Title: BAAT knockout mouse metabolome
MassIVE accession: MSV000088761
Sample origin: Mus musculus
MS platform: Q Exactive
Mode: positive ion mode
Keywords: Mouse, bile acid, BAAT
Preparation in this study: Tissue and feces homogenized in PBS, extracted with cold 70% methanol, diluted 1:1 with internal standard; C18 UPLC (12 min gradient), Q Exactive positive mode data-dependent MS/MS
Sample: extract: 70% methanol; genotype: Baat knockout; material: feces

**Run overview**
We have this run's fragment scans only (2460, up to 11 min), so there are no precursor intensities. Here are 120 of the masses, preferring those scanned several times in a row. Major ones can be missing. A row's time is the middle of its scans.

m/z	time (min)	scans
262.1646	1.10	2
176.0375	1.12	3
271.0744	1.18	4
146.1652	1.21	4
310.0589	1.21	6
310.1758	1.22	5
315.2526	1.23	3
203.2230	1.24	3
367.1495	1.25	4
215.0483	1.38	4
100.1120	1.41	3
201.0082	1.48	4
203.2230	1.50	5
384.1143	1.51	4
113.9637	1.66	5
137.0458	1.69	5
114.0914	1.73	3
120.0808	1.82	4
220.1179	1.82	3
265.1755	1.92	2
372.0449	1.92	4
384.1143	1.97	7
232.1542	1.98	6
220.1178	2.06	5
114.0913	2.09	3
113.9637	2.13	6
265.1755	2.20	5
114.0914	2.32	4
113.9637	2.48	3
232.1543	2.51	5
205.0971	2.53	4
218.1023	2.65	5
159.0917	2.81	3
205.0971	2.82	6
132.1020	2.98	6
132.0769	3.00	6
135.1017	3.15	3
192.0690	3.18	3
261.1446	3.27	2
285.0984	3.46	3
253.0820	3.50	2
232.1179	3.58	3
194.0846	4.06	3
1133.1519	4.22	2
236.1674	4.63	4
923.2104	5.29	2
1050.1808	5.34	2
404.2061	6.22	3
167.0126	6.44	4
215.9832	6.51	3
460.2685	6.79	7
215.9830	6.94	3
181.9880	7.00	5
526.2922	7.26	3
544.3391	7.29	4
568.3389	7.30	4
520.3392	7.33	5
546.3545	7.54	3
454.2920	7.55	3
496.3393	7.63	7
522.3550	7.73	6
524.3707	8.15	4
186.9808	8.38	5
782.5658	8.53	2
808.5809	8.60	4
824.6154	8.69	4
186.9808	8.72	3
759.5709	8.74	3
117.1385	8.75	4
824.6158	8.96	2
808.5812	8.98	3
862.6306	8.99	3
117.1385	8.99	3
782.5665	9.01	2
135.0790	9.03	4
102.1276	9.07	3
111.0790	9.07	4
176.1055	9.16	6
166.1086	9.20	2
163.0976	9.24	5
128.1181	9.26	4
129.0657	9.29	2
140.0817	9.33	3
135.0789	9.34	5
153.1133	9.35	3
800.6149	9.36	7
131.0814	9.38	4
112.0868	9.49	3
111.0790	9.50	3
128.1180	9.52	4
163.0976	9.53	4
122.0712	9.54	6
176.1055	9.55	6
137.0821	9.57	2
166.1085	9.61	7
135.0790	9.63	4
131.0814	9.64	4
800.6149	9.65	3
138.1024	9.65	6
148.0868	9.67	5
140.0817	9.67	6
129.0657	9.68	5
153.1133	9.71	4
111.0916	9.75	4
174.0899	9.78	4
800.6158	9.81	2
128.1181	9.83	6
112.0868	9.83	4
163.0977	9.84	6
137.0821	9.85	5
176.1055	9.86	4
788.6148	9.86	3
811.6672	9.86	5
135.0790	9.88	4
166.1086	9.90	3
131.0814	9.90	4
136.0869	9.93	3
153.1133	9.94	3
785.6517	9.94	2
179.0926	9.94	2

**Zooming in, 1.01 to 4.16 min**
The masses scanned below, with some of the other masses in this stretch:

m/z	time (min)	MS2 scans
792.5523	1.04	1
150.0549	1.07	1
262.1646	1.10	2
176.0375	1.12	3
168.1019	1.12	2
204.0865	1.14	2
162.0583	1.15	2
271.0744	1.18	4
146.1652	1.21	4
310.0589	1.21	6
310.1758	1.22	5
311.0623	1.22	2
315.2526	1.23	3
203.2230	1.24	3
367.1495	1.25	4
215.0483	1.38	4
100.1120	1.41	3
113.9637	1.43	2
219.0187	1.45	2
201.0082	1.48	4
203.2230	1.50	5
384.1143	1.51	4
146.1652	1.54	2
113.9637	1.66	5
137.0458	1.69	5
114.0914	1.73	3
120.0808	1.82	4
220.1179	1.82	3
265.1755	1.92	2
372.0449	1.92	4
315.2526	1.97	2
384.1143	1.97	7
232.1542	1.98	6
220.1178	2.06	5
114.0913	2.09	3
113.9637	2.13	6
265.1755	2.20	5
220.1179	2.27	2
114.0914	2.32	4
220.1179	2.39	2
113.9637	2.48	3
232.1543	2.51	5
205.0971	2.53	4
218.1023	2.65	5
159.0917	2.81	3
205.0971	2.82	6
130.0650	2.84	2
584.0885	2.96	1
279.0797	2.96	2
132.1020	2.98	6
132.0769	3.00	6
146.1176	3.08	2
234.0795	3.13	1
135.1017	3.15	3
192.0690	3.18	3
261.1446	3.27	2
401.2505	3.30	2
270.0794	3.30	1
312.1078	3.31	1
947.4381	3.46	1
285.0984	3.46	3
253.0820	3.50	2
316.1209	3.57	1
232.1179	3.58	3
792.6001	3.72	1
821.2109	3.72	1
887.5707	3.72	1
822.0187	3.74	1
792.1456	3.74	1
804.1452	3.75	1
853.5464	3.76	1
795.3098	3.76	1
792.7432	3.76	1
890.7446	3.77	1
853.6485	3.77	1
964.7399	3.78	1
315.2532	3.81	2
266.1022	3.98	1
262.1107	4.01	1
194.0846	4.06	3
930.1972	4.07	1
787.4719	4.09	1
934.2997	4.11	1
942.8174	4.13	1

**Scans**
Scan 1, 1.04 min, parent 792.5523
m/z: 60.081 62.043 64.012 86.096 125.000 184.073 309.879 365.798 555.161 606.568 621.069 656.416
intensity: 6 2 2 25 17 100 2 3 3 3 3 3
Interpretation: Composition C45H79NO8P+; not identified further. Estimated probability 0.99.
Assigned peaks: 60.081 C3H10N+; 86.096 C5H12N+; 125.000 C2H6O4P+; 184.073 C5H15NO4P+

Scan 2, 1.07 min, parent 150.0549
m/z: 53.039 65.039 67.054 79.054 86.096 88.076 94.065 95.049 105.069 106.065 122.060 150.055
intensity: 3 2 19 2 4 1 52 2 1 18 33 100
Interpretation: Composition C8H8NO2+; not identified further. Estimated probability 1.00.
Assigned peaks: 53.039 C4H5+ (loss of C4H3NO2); 67.054 C5H7+ (loss of C3HNO2); 94.065 C6H8N+ (loss of C2O2); 95.049 C6H7O+ (loss of C2HNO); 106.065 C7H8N+ (loss of CO2); 122.060 C7H8NO+ (loss of CO); 150.055 precursor

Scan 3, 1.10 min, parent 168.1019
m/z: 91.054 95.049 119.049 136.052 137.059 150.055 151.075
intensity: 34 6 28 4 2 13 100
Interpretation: Composition C9H14NO2+; not identified further. Estimated probability 1.00. Class: Phenols.
Assigned peaks: 91.054 C7H7+ (loss of C2H7NO2); 95.049 C6H7O+ (loss of C3H7NO); 119.049 C8H7O+; 151.075 C9H11O2+ (loss of NH3)

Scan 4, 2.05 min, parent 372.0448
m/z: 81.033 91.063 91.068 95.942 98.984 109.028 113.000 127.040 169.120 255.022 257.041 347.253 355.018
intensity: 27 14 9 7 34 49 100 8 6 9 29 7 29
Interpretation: Likely formula C7H16O12P2 ([M+NH4]+, ion C7H20NO12P2+). Estimated probability 0.94. Class: Organooxygen compounds.
Assigned peaks: 81.033 C5H5O+; 98.984 H4O4P+; 109.028 C6H5O2+; 113.000 CH6O4P+; 127.040 C6H7O3+; 355.018 C7H17O12P2+ (loss of NH3)
Candidates for C7H16O12P2 [M+NH4]+, with the chance of each: COP(=O)(O)OC1C(O)C(O)C(O)C(O)C1OP(=O)(O)O (in silico): 0.08; COP(=O)(O)OC1C(O)C(O)C(OP(=O)(O)O)C(O)C1O (in silico): 0.04; COP(=O)(O)OC1C(O)C(O)C(O)C(OP(=O)(O)O)C1O (in silico): 0.04; none of these: 0.84

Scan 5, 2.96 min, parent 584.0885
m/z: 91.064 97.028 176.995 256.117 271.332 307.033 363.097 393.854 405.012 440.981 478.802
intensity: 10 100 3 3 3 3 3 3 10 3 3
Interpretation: Likely formula C15H24N2O17P2 ([M+NH4]+, ion C15H28N3O17P2+). Estimated probability 0.94.
Assigned peaks: 97.028 C5H5O2+

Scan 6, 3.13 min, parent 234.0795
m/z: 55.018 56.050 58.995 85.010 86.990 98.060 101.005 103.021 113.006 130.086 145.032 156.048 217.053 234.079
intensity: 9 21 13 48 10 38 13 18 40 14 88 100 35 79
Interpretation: Composition C9H16NO4S+; not identified further. Estimated probability 0.99.
Assigned peaks: 55.018 C3H3O+ (loss of C6H13NO3S); 56.050 C3H6N+ (loss of C6H10O4S); 58.995 C2H3S+ (loss of C7H13NO4); 85.010 C4H5S+ (loss of C5H11NO4); 86.990 C3H3OS+ (loss of C6H13NO3); 98.060 C5H8NO+ (loss of C4H8O3S); 101.005 C4H5OS+ (loss of C5H11NO3); 103.021 C4H7OS+ (loss of C5H9NO3); 113.006 C5H5OS+ (loss of C4H11NO3); 130.086 C6H12NO2+ (loss of C3H4O2S); 145.032 C6H9O2S+ (loss of C3H7NO2); 156.048 C7H10NOS+ (loss of C2H6O3); 217.053 C9H13O4S+ (loss of NH3); 234.079 precursor

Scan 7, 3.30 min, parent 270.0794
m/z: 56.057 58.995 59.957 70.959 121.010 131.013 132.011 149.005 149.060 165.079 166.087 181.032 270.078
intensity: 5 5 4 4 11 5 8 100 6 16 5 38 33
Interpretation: Likely formula C12H15NO4S ([M+H]+, ion C12H16NO4S+). Estimated probability 0.99.
Assigned peaks: 58.995 C2H3S+; 121.010 C7H5S+ (loss of C5H11NO4); 132.011 C4H6NO2S+ (loss of C8H10O2); 149.005 C8H5OS+ (loss of C4H11NO3); 149.060 C9H9O2+ (loss of C3H7NO2S); 165.079 C9H11NO2+•; 166.087 C9H12NO2+ (loss of C3H4O2S); 181.032 C9H9O2S+ (loss of C3H7NO2); 270.078 precursor
Candidates for C12H15NO4S [M+H]+, with the chance of each: COc1cc(CC2NC(C(=O)O)CS2)ccc1O (in silico): 0.15; none of these: 0.85

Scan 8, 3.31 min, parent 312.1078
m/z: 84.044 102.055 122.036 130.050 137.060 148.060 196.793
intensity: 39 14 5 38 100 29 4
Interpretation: Likely formula C14H17NO7 ([M+H]+, ion C14H18NO7+). Estimated probability 0.90.
Assigned peaks: 84.044 C4H6NO+; 102.055 C4H8NO2+; 130.050 C5H8NO3+ (loss of C9H10O4); 137.060 C8H9O2+ (loss of C6H9NO5); 148.060 C5H10NO4+ (loss of C9H8O3)

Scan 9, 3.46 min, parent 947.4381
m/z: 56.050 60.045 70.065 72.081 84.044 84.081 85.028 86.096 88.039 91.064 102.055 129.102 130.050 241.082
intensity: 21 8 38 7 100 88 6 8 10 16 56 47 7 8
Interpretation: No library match. No confident formula. Low-mass fragments fit 130.050 C5H8NO3+, 102.055 C4H8NO2+, 88.039 C3H6NO2+, 86.096 C5H12N+, 85.028 C4H5O2+, 84.081 C5H10N+, 84.044 C4H6NO+, 72.081 C4H10N+, 70.065 C4H8N+, 60.045 C2H6NO+, 56.050 C3H6N+.

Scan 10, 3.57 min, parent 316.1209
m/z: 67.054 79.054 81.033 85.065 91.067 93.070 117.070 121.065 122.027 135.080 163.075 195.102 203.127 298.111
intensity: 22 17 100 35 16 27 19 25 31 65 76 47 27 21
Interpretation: Composition C14H22NO5S+; not identified further. Estimated probability 0.99.
Assigned peaks: 67.054 C5H7+; 79.054 C6H7+; 81.033 C5H5O+; 85.065 C5H9O+; 93.070 C7H9+; 117.070 C9H9+ (loss of C5H13NO5S); 121.065 C8H9O+ (loss of C6H13NO4S); 122.027 C3H8NO2S+ (loss of C11H14O3); 135.080 C9H11O+ (loss of C5H11NO4S); 163.075 C10H11O2+ (loss of C4H11NO3S); 195.102 C11H15O3+ (loss of C3H7NO2S); 203.127 C10H19O4+ (loss of C4H3NOS); 298.111 C14H20NO4S+ (loss of H2O)

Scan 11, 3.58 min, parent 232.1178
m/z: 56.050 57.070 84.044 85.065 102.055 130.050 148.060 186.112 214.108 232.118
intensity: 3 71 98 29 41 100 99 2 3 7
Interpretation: Likely formula C10H17NO5 ([M+H]+, ion C10H18NO5+). Estimated probability 1.00.
Assigned peaks: 57.070 C4H9+ (loss of C6H9NO5); 84.044 C4H6NO+ (loss of C6H12O4); 85.065 C5H9O+ (loss of C5H9NO4); 102.055 C4H8NO2+ (loss of C6H10O3); 130.050 C5H8NO3+ (loss of C5H10O2); 148.060 C5H10NO4+ (loss of C5H8O); 232.118 precursor
Candidates for C10H17NO5 [M+H]+, with the chance of each: CC(C)CC(=O)NC(CCC(=O)O)C(=O)O: 0.32; Glu-C5:0, CCCCC(=O)NC(CCC(=O)O)C(=O)O (in silico): 0.03; none of these: 0.65

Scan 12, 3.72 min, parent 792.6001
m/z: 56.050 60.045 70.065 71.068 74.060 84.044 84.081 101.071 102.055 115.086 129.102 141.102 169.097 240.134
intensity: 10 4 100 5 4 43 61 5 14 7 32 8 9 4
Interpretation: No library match. No confident formula. Low-mass fragments fit 169.097 C8H13N2O2+, 141.102 C7H13N2O+, 115.086 C5H11N2O+, 102.055 C4H8NO2+, 101.071 C4H9N2O+, 84.081 C5H10N+, 84.044 C4H6NO+, 70.065 C4H8N+, 56.050 C3H6N+.

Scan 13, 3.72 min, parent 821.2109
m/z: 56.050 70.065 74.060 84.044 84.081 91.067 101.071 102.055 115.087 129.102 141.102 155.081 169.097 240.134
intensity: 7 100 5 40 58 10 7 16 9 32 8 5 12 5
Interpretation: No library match. No confident formula. Low-mass fragments fit 169.097 C8H13N2O2+, 141.102 C7H13N2O+, 115.087 C5H11N2O+, 102.055 C4H8NO2+, 101.071 C4H9N2O+, 84.081 C5H10N+, 84.044 C4H6NO+, 70.065 C4H8N+, 56.050 C3H6N+.

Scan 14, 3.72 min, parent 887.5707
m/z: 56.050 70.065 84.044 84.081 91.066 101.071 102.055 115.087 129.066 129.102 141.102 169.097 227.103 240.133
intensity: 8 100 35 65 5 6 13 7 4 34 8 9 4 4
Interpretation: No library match. No confident formula. Low-mass fragments fit 169.097 C8H13N2O2+, 141.102 C7H13N2O+, 115.087 C5H11N2O+, 102.055 C4H8NO2+, 101.071 C4H9N2O+, 84.081 C5H10N+, 84.044 C4H6NO+, 70.065 C4H8N+, 56.050 C3H6N+.

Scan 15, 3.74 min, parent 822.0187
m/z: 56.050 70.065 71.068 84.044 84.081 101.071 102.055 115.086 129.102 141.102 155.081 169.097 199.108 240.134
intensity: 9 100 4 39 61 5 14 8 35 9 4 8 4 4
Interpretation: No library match. No confident formula. Low-mass fragments fit 169.097 C8H13N2O2+, 141.102 C7H13N2O+, 115.086 C5H11N2O+, 102.055 C4H8NO2+, 101.071 C4H9N2O+, 84.081 C5H10N+, 84.044 C4H6NO+, 70.065 C4H8N+, 56.050 C3H6N+.

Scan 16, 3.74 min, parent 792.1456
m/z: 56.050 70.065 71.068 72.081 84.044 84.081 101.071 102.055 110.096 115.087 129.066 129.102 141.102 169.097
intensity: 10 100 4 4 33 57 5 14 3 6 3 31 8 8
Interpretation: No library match. No confident formula. Low-mass fragments fit 169.097 C8H13N2O2+, 141.102 C7H13N2O+, 115.087 C5H11N2O+, 102.055 C4H8NO2+, 101.071 C4H9N2O+, 84.081 C5H10N+, 84.044 C4H6NO+, 70.065 C4H8N+, 56.050 C3H6N+.

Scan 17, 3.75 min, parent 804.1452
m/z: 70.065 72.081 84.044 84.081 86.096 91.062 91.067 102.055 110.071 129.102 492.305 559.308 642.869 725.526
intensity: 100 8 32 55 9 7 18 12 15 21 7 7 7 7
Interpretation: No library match. No confident formula. Low-mass fragments fit 110.071 C5H8N3+, 102.055 C4H8NO2+, 86.096 C5H12N+, 84.081 C5H10N+, 84.044 C4H6NO+, 72.081 C4H10N+, 70.065 C4H8N+.

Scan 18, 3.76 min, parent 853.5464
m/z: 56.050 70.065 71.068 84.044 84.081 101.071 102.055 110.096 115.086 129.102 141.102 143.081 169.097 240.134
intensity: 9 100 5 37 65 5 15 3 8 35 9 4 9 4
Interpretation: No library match. No confident formula. Low-mass fragments fit 169.097 C8H13N2O2+, 141.102 C7H13N2O+, 115.086 C5H11N2O+, 102.055 C4H8NO2+, 84.081 C5H10N+, 84.044 C4H6NO+, 70.065 C4H8N+, 56.050 C3H6N+.

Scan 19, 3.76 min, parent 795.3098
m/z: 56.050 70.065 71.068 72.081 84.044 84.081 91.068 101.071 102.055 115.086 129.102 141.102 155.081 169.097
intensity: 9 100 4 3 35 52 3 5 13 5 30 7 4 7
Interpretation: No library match. No confident formula. Low-mass fragments fit 169.097 C8H13N2O2+, 141.102 C7H13N2O+, 115.086 C5H11N2O+, 102.055 C4H8NO2+, 84.081 C5H10N+, 84.044 C4H6NO+, 70.065 C4H8N+, 56.050 C3H6N+.

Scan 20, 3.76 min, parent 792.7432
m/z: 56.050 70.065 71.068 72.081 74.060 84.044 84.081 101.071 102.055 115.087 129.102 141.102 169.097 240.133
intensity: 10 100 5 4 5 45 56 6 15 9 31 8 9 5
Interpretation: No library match. No confident formula. Low-mass fragments fit 169.097 C8H13N2O2+, 141.102 C7H13N2O+, 115.087 C5H11N2O+, 102.055 C4H8NO2+, 101.071 C4H9N2O+, 84.081 C5H10N+, 84.044 C4H6NO+, 70.065 C4H8N+, 56.050 C3H6N+.

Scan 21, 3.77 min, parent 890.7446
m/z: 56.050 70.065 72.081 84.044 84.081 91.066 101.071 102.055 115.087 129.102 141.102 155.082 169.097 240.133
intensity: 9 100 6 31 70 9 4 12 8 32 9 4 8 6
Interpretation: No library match. No confident formula. Low-mass fragments fit 169.097 C8H13N2O2+, 141.102 C7H13N2O+, 115.087 C5H11N2O+, 102.055 C4H8NO2+, 84.081 C5H10N+, 84.044 C4H6NO+, 72.081 C4H10N+, 70.065 C4H8N+, 56.050 C3H6N+.

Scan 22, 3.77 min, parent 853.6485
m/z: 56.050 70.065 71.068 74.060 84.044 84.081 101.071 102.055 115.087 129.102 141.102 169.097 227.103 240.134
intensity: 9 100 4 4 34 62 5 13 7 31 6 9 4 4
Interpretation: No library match. No confident formula. Low-mass fragments fit 169.097 C8H13N2O2+, 141.102 C7H13N2O+, 115.087 C5H11N2O+, 102.055 C4H8NO2+, 101.071 C4H9N2O+, 84.081 C5H10N+, 84.044 C4H6NO+, 70.065 C4H8N+, 56.050 C3H6N+.

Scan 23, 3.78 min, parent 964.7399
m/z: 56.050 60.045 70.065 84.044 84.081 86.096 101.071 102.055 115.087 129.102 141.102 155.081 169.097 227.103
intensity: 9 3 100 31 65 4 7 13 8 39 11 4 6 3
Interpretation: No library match. No confident formula. Low-mass fragments fit 169.097 C8H13N2O2+, 141.102 C7H13N2O+, 115.087 C5H11N2O+, 102.055 C4H8NO2+, 101.071 C4H9N2O+, 84.081 C5H10N+, 84.044 C4H6NO+, 70.065 C4H8N+, 56.050 C3H6N+.

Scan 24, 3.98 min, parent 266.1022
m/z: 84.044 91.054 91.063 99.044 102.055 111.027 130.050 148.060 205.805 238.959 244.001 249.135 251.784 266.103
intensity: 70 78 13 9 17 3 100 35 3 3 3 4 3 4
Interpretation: N-Phenylacetylglutamic acid, C13H15NO5, [M+H]+, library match (level 2). SMILES C(=O)(O)CCC(NC(=O)Cc1ccccc1)C(=O)O.
Assigned peaks: 84.044 C4H6NO+ (loss of C9H10O4); 91.054 C7H7+ benzyl/tropylium; 102.055 C4H8NO2+ (loss of C9H8O3); 130.050 C5H8NO3+ (loss of C8H8O2); 148.060 C5H10NO4+ (*NC(CCC(=O)O)C(=O)O); 266.103 precursor

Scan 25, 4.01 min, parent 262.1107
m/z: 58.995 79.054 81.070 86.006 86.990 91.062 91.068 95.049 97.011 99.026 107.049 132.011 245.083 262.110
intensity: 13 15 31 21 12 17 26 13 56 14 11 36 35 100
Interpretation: Likely formula C11H19NO4S ([M+H]+, ion C11H20NO4S+). Estimated probability 0.80.
Assigned peaks: 58.995 C2H3S+; 79.054 C6H7+ (loss of C5H13NO4S); 81.070 C6H9+ (loss of C5H11NO4S); 86.006 C3H4NS+ (loss of C8H16O4); 86.990 C3H3OS+ (loss of C8H17NO3); 95.049 C6H7O+ (loss of C5H13NO3S); 97.011 C5H5S+ (loss of C6H15NO4); 99.026 C5H7S+ (loss of C6H13NO4); 107.049 C7H7O+; 132.011 C4H6NO2S+ (loss of C7H14O2); 245.083 C11H17O4S+ (loss of NH3); 262.110 precursor
Candidates for C11H19NO4S [M+H]+, with the chance of each: COC(=O)CCCCCC1NC(C(=O)O)CS1 (in silico): 0.19; none of these: 0.81

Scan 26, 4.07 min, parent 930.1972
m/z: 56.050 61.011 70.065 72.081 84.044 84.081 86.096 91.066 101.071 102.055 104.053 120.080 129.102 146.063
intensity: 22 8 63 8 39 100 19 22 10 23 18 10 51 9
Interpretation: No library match. No confident formula. Low-mass fragments fit 102.055 C4H8NO2+, 101.071 C4H9N2O+, 86.096 C5H12N+, 84.081 C5H10N+, 84.044 C4H6NO+, 72.081 C4H10N+, 70.065 C4H8N+, 56.050 C3H6N+.

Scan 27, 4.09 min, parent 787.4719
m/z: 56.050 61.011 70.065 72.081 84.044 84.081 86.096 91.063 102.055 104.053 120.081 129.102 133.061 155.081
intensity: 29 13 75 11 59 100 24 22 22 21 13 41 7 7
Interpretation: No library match. No confident formula. Low-mass fragments fit 155.081 C7H11N2O2+, 102.055 C4H8NO2+, 86.096 C5H12N+, 84.081 C5H10N+, 84.044 C4H6NO+, 72.081 C4H10N+, 70.065 C4H8N+, 56.050 C3H6N+.

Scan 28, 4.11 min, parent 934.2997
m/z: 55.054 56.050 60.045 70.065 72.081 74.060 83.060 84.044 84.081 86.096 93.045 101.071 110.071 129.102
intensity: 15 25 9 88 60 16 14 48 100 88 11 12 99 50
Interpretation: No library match. No confident formula. Low-mass fragments fit 110.071 C5H8N3+, 101.071 C4H9N2O+, 93.045 C5H5N2+, 86.096 C5H12N+, 84.081 C5H10N+, 84.044 C4H6NO+, 83.060 C4H7N2+, 74.060 C3H8NO+, 72.081 C4H10N+, 70.065 C4H8N+, 60.045 C2H6NO+, 56.050 C3H6N+, 55.054 C4H7+.

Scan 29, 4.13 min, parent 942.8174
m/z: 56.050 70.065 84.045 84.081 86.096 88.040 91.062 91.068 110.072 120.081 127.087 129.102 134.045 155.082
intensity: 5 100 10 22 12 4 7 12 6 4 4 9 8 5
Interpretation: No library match. No confident formula. Low-mass fragments fit 110.072 C5H8N3+, 86.096 C5H12N+, 84.081 C5H10N+, 84.045 C4H6NO+, 70.065 C4H8N+, 56.050 C3H6N+.

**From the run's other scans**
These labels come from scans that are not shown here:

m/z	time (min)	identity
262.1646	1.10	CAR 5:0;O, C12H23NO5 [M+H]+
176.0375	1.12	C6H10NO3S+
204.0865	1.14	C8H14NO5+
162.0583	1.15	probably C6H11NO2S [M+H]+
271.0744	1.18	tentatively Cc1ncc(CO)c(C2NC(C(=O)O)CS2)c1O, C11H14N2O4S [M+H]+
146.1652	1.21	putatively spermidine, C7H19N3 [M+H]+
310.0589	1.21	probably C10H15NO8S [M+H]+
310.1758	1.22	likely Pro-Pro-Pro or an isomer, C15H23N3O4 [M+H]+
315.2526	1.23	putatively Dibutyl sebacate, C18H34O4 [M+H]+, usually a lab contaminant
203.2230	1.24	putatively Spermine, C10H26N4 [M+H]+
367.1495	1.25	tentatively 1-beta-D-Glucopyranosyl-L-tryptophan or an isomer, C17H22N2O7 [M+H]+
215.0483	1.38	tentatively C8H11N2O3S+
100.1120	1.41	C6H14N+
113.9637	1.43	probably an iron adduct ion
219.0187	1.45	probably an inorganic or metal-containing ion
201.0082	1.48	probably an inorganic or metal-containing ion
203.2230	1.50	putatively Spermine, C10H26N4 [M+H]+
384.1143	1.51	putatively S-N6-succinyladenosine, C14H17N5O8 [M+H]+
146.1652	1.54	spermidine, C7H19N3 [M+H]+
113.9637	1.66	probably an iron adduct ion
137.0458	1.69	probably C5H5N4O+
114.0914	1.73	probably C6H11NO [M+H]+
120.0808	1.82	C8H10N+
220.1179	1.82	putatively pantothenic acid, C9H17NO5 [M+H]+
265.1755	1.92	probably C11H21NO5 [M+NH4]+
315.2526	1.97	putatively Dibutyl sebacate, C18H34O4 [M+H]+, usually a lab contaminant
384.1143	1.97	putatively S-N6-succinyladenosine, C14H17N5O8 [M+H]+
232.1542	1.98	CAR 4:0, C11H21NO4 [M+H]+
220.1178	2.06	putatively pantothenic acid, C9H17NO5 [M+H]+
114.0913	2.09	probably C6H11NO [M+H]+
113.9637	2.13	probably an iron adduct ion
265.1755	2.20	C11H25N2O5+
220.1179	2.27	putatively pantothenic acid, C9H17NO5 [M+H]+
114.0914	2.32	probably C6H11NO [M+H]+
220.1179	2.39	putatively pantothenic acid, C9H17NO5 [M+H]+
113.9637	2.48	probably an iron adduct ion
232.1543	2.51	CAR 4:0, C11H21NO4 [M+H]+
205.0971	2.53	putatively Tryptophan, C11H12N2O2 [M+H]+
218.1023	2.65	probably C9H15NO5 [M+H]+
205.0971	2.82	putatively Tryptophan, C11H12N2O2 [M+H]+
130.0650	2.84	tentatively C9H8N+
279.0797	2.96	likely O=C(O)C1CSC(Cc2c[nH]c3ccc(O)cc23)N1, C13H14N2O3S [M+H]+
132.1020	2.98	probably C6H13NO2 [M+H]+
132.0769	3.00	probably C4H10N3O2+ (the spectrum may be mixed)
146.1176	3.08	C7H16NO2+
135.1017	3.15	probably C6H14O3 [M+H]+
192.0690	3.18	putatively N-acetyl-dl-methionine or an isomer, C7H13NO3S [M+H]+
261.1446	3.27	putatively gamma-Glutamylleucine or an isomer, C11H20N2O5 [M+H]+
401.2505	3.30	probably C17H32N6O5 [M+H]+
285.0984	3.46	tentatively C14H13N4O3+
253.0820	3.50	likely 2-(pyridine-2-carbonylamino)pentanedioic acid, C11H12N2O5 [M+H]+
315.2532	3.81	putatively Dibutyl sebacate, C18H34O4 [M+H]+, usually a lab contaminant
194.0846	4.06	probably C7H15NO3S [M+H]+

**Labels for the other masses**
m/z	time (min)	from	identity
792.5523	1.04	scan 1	C45H79NO8P+
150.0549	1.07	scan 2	C8H8NO2+
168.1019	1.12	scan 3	C9H14NO2+
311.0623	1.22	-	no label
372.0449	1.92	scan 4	probably C7H16O12P2 [M+NH4]+
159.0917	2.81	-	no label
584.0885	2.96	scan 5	probably C15H24N2O17P2 [M+NH4]+
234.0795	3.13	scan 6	C9H16NO4S+
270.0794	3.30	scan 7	probably C12H15NO4S [M+H]+
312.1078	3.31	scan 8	probably C14H17NO7 [M+H]+
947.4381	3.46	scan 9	no label
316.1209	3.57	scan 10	C14H22NO5S+
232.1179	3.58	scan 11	probably C10H17NO5 [M+H]+
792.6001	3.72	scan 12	no label
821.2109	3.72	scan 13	no label
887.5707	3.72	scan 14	no label
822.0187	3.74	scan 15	no label
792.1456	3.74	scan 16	no label
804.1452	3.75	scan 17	no label
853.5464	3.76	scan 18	no label
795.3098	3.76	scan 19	no label
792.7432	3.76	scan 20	no label
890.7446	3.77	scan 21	no label
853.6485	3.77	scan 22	no label
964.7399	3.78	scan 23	no label
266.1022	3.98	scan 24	putatively N-Phenylacetylglutamic acid, C13H15NO5 [M+H]+
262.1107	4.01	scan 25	probably C11H19NO4S [M+H]+
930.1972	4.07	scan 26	no label
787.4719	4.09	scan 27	no label
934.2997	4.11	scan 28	no label
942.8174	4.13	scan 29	no label